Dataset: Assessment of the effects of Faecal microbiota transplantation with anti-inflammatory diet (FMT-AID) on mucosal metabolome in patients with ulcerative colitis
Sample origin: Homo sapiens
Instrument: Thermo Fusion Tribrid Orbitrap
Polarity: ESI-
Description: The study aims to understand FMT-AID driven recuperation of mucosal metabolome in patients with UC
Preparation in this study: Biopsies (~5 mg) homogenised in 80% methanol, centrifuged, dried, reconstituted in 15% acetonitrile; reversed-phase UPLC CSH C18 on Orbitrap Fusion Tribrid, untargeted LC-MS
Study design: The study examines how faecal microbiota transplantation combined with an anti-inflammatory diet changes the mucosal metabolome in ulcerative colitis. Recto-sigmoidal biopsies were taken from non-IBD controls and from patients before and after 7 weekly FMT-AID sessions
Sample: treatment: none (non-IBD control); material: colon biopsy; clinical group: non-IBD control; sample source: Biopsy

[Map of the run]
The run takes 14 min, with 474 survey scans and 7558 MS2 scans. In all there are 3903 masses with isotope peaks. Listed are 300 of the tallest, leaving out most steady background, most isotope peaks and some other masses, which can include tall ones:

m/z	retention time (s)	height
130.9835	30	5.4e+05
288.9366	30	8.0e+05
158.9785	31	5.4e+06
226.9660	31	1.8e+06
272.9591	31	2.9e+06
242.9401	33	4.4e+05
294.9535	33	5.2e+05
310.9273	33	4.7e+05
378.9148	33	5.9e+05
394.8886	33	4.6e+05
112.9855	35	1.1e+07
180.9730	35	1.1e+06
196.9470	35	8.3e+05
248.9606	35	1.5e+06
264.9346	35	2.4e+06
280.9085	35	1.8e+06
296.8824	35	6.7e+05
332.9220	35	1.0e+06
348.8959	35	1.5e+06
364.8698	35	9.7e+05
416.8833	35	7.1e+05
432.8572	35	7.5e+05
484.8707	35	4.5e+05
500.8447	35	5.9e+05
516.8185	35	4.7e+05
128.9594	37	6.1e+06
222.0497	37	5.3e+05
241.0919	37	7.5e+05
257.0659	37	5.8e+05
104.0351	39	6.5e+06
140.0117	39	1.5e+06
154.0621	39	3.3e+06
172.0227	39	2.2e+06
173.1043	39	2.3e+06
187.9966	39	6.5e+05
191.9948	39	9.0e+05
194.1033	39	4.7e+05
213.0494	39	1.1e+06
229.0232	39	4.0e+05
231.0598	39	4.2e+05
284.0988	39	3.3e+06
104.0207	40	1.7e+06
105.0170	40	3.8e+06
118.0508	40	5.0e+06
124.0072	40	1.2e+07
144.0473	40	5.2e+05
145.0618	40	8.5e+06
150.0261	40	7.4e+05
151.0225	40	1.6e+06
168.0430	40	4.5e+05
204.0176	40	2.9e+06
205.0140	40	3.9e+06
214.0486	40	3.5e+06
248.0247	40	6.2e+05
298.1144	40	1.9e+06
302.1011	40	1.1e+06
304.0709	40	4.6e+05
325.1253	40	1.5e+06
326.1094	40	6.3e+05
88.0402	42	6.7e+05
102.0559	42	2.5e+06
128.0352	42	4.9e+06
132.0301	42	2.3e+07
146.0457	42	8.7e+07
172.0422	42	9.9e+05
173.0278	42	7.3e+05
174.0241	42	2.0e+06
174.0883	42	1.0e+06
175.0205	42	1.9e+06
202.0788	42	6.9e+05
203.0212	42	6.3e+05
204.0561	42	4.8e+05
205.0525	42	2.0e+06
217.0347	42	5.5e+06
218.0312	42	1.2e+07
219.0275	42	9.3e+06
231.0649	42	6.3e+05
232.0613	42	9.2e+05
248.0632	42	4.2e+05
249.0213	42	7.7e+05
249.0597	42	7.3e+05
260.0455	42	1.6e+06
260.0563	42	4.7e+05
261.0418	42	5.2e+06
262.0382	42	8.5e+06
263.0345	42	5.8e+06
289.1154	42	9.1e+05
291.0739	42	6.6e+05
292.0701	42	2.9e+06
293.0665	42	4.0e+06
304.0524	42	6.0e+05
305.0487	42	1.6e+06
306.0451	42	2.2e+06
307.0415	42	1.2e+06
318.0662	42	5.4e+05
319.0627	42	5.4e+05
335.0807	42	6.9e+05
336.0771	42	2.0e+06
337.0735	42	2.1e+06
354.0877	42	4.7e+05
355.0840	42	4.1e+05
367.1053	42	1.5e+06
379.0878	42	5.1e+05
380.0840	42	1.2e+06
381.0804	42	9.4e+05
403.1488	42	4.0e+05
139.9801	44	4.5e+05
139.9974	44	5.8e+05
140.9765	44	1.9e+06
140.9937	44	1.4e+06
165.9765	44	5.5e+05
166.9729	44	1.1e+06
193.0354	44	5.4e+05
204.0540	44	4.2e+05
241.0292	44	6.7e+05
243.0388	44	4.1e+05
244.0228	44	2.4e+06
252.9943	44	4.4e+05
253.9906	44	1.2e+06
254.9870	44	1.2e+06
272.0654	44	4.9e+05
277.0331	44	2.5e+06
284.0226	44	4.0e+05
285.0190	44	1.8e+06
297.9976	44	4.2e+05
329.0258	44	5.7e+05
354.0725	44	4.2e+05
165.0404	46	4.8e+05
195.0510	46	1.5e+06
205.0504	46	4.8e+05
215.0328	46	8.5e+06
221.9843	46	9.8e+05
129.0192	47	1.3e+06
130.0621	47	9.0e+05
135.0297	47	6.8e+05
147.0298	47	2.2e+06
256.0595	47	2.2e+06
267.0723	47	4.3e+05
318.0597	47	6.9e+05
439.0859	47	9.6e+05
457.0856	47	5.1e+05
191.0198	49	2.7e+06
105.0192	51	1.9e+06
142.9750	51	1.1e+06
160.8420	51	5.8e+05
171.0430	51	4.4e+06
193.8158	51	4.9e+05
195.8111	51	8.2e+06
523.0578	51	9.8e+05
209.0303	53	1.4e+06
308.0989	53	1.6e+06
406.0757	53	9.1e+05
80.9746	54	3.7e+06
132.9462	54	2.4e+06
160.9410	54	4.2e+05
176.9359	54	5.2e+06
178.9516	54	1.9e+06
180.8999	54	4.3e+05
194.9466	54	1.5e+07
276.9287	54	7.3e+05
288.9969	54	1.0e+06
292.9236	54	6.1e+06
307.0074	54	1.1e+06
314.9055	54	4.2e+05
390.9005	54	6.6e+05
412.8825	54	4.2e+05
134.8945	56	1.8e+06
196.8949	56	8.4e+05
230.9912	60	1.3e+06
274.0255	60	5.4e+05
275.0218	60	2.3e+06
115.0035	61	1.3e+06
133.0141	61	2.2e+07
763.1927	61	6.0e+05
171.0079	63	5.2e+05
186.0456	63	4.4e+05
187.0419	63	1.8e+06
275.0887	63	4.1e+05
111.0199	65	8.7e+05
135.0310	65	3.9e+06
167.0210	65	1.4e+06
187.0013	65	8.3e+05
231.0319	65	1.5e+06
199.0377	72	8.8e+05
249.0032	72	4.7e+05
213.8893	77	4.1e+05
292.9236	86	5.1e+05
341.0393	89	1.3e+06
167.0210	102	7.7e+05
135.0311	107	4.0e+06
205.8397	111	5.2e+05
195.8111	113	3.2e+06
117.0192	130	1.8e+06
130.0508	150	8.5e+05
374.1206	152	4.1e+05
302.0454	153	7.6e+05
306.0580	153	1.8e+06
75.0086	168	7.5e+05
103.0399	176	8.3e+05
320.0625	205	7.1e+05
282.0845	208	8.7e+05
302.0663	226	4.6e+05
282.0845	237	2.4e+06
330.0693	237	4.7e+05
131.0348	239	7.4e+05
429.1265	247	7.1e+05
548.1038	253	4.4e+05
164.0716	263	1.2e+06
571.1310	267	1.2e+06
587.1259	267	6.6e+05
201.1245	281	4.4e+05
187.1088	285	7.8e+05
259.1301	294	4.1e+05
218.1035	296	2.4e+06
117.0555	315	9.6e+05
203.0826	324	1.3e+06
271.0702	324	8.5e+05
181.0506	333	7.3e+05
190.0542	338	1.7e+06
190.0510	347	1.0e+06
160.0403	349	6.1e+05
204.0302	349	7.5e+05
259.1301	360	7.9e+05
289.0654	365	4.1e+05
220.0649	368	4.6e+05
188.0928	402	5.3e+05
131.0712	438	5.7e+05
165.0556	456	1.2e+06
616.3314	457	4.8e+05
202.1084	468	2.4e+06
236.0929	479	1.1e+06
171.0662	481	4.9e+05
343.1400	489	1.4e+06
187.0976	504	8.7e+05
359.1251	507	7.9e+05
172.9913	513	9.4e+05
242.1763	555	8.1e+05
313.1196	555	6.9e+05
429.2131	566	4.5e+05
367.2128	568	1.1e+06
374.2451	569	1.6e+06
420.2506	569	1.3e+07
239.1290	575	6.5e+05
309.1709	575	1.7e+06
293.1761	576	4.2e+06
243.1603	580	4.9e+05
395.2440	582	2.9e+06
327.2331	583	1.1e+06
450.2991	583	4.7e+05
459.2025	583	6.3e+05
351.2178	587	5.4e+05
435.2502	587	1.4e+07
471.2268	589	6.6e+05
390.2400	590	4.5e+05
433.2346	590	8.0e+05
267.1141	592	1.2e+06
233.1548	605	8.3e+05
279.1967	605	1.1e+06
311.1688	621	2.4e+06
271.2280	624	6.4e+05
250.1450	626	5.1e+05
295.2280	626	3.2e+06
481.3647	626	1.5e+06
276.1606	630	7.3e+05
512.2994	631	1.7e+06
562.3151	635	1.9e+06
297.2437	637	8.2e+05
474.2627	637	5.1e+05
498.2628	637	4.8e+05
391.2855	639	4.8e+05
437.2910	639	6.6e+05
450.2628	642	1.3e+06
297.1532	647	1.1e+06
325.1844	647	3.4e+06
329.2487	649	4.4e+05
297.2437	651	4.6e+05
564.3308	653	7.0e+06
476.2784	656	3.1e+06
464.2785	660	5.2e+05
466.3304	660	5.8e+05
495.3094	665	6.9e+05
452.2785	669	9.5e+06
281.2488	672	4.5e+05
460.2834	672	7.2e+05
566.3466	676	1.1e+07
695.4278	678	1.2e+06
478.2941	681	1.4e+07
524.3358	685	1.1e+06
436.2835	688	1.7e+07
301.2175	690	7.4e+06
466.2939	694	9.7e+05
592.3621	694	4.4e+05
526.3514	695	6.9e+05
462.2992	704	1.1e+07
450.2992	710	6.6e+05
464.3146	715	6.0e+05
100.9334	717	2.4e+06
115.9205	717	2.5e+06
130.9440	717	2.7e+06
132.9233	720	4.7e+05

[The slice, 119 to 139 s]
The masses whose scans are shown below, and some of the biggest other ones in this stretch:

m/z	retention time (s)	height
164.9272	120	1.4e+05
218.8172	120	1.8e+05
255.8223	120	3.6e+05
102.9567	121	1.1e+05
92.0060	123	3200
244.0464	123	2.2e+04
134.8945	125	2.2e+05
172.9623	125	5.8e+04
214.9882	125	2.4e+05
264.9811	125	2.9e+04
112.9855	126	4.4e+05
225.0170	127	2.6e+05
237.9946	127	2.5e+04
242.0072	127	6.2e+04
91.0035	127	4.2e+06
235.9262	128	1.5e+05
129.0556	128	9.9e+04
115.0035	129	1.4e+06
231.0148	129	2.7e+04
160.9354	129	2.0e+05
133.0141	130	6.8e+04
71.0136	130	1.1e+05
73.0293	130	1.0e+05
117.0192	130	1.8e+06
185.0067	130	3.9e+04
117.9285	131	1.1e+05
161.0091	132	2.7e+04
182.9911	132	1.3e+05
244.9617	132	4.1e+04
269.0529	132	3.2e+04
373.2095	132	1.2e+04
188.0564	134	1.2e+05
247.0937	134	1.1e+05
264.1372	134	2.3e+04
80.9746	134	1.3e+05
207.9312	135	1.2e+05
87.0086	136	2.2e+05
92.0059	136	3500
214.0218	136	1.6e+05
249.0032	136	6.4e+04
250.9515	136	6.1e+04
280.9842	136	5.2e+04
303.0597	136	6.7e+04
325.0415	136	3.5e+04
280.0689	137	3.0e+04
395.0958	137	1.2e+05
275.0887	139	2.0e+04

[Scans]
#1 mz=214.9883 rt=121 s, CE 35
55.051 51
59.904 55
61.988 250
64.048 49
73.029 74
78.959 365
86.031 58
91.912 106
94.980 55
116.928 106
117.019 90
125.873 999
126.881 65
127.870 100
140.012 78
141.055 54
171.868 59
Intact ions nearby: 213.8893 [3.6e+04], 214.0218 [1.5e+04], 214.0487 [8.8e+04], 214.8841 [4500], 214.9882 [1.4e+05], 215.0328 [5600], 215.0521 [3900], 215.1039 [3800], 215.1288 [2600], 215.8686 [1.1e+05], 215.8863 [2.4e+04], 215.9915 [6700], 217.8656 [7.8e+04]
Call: Likely inorganic or metal-containing ion.

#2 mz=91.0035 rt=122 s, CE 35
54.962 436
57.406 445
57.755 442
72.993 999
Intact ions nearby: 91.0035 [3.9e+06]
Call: Ion formula probably C2H3O4-. This scan alone may not settle the call. Some main peaks are unassigned, so the spectrum may be mixed.

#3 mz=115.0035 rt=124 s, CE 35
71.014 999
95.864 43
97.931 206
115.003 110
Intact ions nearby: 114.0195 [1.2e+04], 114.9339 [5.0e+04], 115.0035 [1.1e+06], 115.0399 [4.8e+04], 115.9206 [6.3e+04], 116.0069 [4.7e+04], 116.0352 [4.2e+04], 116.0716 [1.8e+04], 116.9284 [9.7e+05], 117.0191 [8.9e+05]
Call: C4H3O4-; most likely C4H4O4 as [M-H]-. No structure assigned.
Possible structures for C4H4O4 [M-H]- (probability):
- 0.36 Fumaric acid, O=C(O)C=CC(=O)O
- 0.64 not listed
Peak assignments:
- 71.014: C3H3O2- (loss of CO2)
- 115.003: C4H3O4- (precursor)

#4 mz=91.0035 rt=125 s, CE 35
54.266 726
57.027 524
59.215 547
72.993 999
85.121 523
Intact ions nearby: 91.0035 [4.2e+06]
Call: Ion formula probably C2H3O4-. This scan alone may not settle the call. Some main peaks are unassigned, so the spectrum may be mixed.

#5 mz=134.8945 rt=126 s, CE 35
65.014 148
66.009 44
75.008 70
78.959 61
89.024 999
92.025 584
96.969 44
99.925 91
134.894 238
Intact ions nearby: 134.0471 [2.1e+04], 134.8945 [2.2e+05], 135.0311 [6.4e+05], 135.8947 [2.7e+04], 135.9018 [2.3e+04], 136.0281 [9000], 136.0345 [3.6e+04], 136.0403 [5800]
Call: No confident match or formula. The spectrum may be mixed.

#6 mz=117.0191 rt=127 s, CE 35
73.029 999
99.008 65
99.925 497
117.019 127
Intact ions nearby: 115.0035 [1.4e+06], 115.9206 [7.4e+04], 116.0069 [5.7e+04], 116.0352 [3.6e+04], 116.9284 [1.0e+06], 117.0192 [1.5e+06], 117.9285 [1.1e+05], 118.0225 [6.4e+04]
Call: [M-H]- of C4H6O4, probably Succinic acid, O=C(O)CCC(=O)O.
Possible structures for C4H6O4 [M-H]- (probability):
- 0.75 Succinic acid, O=C(O)CCC(=O)O
- 0.25 not listed
Peak assignments:
- 73.029: C3H5O2- (loss of CO2)
- 99.008: C4H3O3- (loss of H2O)
- 117.019: C4H5O4- (precursor)

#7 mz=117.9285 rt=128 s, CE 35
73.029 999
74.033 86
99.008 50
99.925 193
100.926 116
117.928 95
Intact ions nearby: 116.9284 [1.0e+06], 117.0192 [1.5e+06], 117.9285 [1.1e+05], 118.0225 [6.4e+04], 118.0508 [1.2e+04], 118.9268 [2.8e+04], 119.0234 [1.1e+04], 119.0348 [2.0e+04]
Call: Likely inorganic or metal-containing ion. This scan alone may not settle the call.

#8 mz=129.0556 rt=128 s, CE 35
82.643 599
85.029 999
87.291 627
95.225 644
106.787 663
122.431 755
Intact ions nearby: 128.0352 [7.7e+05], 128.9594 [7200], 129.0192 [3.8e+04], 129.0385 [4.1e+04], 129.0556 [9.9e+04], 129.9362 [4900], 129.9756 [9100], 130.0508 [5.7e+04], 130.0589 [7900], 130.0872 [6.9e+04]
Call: Ion formula C6H9O3-; adduct and structure open. This scan alone may not settle the call. Some main peaks are unassigned, so the spectrum may be mixed.

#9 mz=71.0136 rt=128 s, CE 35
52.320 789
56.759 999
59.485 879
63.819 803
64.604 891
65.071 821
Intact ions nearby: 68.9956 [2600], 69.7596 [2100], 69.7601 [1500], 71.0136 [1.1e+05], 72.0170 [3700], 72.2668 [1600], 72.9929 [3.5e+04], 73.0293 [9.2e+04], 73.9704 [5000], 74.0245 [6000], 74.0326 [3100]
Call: Elutes with scan 3, which has this ion among its fragments, so it may be a piece broken off in the ion source. Without that clue: Ion formula probably C3H3O2-. Possibly formed in the source. Some main peaks are unassigned, so the spectrum may be mixed.

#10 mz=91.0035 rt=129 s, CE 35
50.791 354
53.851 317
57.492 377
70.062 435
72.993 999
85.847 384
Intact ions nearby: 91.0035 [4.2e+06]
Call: Ion formula probably C2H3O4-. This scan alone may not settle the call. Some main peaks are unassigned, so the spectrum may be mixed.

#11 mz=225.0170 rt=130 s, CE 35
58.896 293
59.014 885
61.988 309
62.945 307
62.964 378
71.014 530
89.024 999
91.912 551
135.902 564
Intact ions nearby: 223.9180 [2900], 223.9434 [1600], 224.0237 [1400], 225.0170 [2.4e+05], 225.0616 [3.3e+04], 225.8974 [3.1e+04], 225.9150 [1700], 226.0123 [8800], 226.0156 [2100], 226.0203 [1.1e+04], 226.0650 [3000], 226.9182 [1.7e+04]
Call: Ion formula probably C6H10O7P-. This scan alone may not settle the call.
Peak assignments:
- 59.014: C2H3O2- (loss of C4H7O5P)
- 71.014: C3H3O2- (loss of C3H7O5P)
- 89.024: C3H5O3- (loss of C3H5O4P)

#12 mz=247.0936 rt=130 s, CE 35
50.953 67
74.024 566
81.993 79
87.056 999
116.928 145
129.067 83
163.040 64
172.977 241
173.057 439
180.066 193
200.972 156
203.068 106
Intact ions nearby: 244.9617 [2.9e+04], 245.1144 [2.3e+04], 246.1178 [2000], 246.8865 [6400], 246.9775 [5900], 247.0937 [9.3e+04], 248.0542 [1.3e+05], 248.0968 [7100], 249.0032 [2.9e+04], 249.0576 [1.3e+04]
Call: Ion formula C9H15N2O6-; adduct and structure open. Likely class: Carboxylic acids and derivatives.
Peak assignments:
- 74.024: C2H4NO2- (loss of C7H11NO4)
- 81.993: C3NO2- (loss of C6H15NO4)
- 87.056: C3H7N2O- (loss of C6H8O5)
- 129.067: C5H9N2O2- (loss of C4H6O4)
- 173.057: C6H9N2O4- (loss of C3H6O2)
- 203.068: C7H11N2O5- (loss of C2H4O)

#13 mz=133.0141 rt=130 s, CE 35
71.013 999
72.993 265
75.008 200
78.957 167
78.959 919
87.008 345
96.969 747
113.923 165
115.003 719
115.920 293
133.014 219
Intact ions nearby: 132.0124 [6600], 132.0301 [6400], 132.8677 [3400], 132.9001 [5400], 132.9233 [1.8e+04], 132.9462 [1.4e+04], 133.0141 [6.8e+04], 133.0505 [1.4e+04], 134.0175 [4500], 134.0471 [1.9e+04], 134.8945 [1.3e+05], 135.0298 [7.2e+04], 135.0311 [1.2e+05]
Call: Ion formula C4H5O5-; adduct and structure open.
Peak assignments:
- 71.013: C3H3O2- (loss of CH2O3)
- 72.993: C2HO3- (loss of C2H4O2)
- 75.008: C2H3O3- (loss of C2H2O2)
- 87.008: C3H3O3- (loss of CH2O2)
- 115.003: C4H3O4- (loss of H2O)
- 133.014: C4H5O5- (precursor)

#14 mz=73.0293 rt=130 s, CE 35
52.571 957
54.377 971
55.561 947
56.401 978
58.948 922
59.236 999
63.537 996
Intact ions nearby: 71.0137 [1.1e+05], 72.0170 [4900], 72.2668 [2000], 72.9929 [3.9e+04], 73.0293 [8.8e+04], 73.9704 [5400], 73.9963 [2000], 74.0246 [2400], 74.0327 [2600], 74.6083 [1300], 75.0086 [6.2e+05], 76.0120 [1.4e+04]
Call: Ion formula C3H5O2-; adduct and structure open. Possibly formed in the source. Some main peaks are unassigned, so the spectrum may be mixed.

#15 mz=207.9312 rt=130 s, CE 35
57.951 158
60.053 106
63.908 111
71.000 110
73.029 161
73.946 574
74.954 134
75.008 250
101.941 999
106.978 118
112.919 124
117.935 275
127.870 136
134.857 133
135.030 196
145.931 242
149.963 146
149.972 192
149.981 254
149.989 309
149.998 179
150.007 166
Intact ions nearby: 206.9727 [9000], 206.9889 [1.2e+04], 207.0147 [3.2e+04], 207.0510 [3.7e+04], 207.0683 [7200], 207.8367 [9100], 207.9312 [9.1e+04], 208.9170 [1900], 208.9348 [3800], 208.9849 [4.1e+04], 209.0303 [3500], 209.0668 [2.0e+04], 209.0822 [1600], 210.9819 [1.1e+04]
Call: Reads as iron adduct ion (FeC3H4O7-).

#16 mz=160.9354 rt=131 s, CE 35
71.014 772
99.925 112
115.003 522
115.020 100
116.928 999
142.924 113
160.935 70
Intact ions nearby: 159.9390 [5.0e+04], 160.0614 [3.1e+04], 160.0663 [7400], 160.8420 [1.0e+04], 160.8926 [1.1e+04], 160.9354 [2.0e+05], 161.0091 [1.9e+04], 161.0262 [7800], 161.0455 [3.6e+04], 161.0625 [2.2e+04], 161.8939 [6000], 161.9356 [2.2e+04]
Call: Reads as iron adduct ion (FeCH3N3OS-).

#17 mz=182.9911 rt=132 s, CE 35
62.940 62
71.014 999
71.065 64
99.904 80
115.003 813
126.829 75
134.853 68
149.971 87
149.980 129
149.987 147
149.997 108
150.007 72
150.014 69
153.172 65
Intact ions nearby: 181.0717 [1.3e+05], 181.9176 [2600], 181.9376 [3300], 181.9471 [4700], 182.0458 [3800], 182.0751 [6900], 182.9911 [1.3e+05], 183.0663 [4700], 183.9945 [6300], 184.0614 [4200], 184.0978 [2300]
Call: Appears at about the same time as scan 3, and the two masses fit one molecule, C4H4O4, as [M-H]- there and [M-H+HCOONa]- here. [M-H+HCOONa]- of C4H4O4; best candidate, uncertain: Fumaric acid, O=C(O)C=CC(=O)O. Another ion of the same compound would help confirm this.
Peak assignments:
- 71.014: C3H3O2- (loss of C2HNaO4)
- 115.003: C4H3O4- (loss of CHNaO2)

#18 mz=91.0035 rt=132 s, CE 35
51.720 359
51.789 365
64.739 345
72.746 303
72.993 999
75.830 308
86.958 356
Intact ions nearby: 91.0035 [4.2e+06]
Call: Ion formula probably C2H3O4-. This scan alone may not settle the call. Some main peaks are unassigned, so the spectrum may be mixed.

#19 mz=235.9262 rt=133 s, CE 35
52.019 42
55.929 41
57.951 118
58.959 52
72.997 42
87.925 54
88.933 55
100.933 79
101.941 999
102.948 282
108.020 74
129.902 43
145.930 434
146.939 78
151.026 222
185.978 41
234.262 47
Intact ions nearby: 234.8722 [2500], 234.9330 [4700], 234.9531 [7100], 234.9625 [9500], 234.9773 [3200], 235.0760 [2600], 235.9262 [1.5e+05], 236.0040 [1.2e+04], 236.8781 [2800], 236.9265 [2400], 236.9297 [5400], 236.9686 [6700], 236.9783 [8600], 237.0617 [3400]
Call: Likely inorganic or metal-containing ion.

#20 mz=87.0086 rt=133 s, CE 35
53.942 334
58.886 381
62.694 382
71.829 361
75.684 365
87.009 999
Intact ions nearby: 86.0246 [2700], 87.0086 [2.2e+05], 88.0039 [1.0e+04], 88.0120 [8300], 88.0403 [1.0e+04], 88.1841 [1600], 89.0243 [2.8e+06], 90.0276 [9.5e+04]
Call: Ion formula probably C3H3O3-. This scan alone may not settle the call. Some main peaks are unassigned, so the spectrum may be mixed.

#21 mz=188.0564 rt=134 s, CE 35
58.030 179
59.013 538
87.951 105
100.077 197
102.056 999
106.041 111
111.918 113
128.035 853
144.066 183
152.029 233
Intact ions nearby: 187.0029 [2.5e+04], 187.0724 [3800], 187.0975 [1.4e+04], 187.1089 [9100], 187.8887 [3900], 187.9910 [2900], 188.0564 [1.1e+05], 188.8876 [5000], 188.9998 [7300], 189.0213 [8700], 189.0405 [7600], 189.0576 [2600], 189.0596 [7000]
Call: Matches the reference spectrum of N-acetyl-dl-glutamic acid. Formula C7H11NO5, ion [M-H]-, structure CC(=O)NC(CCC(=O)O)C(=O)O.
Peak assignments:
- 58.030: C2H4NO- (loss of C5H6O4)
- 59.013: C2H3O2- acetate or sugar cross-ring ion
- 100.077: C5H10NO- (loss of C2O4)
- 102.056: C4H8NO2- (loss of C3H2O3)
- 128.035: C5H6NO3- from *CC(NC(C)=O)C(=O)O
- 144.066: C6H10NO3- (loss of CO2)

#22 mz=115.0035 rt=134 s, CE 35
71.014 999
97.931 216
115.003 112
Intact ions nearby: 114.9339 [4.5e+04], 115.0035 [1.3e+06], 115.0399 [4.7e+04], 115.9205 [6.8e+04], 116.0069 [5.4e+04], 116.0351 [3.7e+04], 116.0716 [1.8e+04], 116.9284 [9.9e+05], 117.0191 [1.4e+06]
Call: Comes out with scan 17, and the two masses fit one molecule, C4H4O4, as [M-H+HCOONa]- there and [M-H]- here. [M-H]- of C4H4O4; best candidate, uncertain: Fumaric acid, O=C(O)C=CC(=O)O.
Possible structures for C4H4O4 [M-H]- (probability):
- 0.67 Fumaric acid, O=C(O)C=CC(=O)O
- 0.33 not listed
Peak assignments:
- 71.014: C3H3O2- (loss of CO2)
- 115.003: C4H3O4- (precursor)

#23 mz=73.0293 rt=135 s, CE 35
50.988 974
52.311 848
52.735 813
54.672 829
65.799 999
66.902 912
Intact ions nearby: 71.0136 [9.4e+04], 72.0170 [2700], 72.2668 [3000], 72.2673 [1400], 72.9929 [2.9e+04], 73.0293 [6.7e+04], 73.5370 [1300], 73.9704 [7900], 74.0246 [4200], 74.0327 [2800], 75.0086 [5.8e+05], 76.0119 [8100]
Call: Ion formula probably C3H5O2-. Possibly formed in the source. Some main peaks are unassigned, so the spectrum may be mixed.

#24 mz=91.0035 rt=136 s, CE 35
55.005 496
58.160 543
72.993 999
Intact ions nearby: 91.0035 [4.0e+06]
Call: Ion formula probably C2H3O4-. This scan alone may not settle the call. Some main peaks are unassigned, so the spectrum may be mixed.

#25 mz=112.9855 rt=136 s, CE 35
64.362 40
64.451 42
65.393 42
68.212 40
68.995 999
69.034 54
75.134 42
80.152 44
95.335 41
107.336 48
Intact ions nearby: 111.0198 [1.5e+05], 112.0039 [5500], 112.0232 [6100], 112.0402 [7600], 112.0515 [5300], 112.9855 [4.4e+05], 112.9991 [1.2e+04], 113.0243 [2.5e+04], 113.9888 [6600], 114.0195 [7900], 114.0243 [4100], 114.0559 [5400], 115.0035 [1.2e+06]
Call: [M-H]- of C2HF3O2, probably Trifluoroacetic acid, O=C(O)C(F)(F)F.
Possible structures for C2HF3O2 [M-H]- (probability):
- 0.80 Trifluoroacetic acid, O=C(O)C(F)(F)F
- 0.20 not listed
Peak assignments:
- 68.995: CF3- (loss of CO2)

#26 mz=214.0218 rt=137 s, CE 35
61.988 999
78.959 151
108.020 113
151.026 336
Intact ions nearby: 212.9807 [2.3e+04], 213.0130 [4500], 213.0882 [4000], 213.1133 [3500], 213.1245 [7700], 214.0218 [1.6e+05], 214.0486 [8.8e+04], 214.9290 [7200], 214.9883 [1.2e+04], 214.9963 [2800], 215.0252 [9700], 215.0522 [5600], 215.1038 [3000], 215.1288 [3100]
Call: Ion formula probably C5H4N5O5-.
Peak assignments:
- 108.020: C4H2N3O- (loss of CH2N2O4)

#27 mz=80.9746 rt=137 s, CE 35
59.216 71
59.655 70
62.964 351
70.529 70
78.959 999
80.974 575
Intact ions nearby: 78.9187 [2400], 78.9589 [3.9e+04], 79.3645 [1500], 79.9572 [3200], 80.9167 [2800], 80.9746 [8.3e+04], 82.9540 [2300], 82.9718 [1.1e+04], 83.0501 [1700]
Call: Ion formula H2O3P-; adduct and structure open. Possibly formed in the source.

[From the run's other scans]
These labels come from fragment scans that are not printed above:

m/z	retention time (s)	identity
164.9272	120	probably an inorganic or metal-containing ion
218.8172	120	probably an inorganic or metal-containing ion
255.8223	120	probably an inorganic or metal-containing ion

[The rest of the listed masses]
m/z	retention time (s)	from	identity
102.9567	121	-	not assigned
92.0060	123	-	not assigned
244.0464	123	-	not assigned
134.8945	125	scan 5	not assigned
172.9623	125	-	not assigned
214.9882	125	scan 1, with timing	probably [M+Cl]- of the molecule that gives 225.0170 (tentatively C5H9O5P)
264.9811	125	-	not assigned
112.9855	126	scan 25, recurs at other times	likely Trifluoroacetic acid, C2HF3O2 [M-H]-, usually a lab contaminant (perhaps background, or a peak's tail)
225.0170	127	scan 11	tentatively C6H10O7P-, which with 214.9882 and 242.0072 fits [M+HCOO]- of C5H9O5P
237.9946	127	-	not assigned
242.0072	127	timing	probably [M+NO3]- of the molecule that gives 225.0170 (tentatively C5H9O5P)
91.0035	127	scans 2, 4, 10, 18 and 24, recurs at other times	tentatively C2H3O4- (the spectrum may be mixed) (perhaps background, or a peak's tail)
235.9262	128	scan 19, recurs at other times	probably an inorganic or metal-containing ion (perhaps background, or a peak's tail)
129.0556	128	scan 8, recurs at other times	probably C6H9O3- (the spectrum may be mixed) (perhaps background, or a peak's tail)
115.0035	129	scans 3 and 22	tentatively Fumaric acid, C4H4O4 [M-H]-
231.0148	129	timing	probably [2M-H]- of the molecule that gives 115.0035 (tentatively Fumaric acid)
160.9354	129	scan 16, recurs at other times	probably an iron adduct ion (perhaps background, or a peak's tail)
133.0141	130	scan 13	C4H5O5-
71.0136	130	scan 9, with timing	C3H3O2-, probably an in-source fragment of the molecule that gives 115.0035 (tentatively Fumaric acid)
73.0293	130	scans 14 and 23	probably C3H5O2- (the spectrum may be mixed)
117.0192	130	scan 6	likely Succinic acid, C4H6O4 [M-H]-
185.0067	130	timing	probably [M-H+HCOONa]- of the molecule that gives 117.0192 (likely Succinic acid)
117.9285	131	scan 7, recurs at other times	probably an inorganic or metal-containing ion (perhaps background, or a peak's tail)
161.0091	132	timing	probably [M+HCOO]- of the molecule that gives 115.0035 (tentatively Fumaric acid)
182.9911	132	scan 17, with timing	probably [M-H+HCOONa]- of the molecule that gives 115.0035 (tentatively Fumaric acid)
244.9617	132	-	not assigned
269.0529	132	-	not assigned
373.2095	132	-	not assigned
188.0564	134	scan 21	putatively N-acetyl-dl-glutamic acid, C7H11NO5 [M-H]-
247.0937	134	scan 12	C9H15N2O6-
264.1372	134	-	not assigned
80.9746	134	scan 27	probably H2O3P-
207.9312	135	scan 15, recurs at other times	probably an iron adduct ion (perhaps background, or a peak's tail)
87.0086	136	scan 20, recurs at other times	tentatively C3H3O3- (the spectrum may be mixed) (perhaps background, or a peak's tail)
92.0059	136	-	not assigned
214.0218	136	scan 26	tentatively C5H4N5O5-
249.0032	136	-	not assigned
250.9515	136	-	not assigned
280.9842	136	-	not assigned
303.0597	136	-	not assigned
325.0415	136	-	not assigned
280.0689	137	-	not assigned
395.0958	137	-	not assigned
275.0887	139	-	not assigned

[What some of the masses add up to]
- At 127 s, 3 masses probably come from one molecule, C5H9O5P: 225.0170 [M+HCOO]-, 214.9882 [M+Cl]- and 242.0072 [M+NO3]-.
- At 129 s, 5 masses probably come from one molecule, tentatively Fumaric acid (C4H4O4): 115.0035 [M-H]-, 161.0091 [M+HCOO]-, 182.9911 [M-H+HCOONa]-, 231.0148 [2M-H]- and 71.0136 fragment.
- At 130 s, 2 masses probably come from one molecule, likely Succinic acid (C4H6O4): 117.0192 [M-H]- and 185.0067 [M-H+HCOONa]-.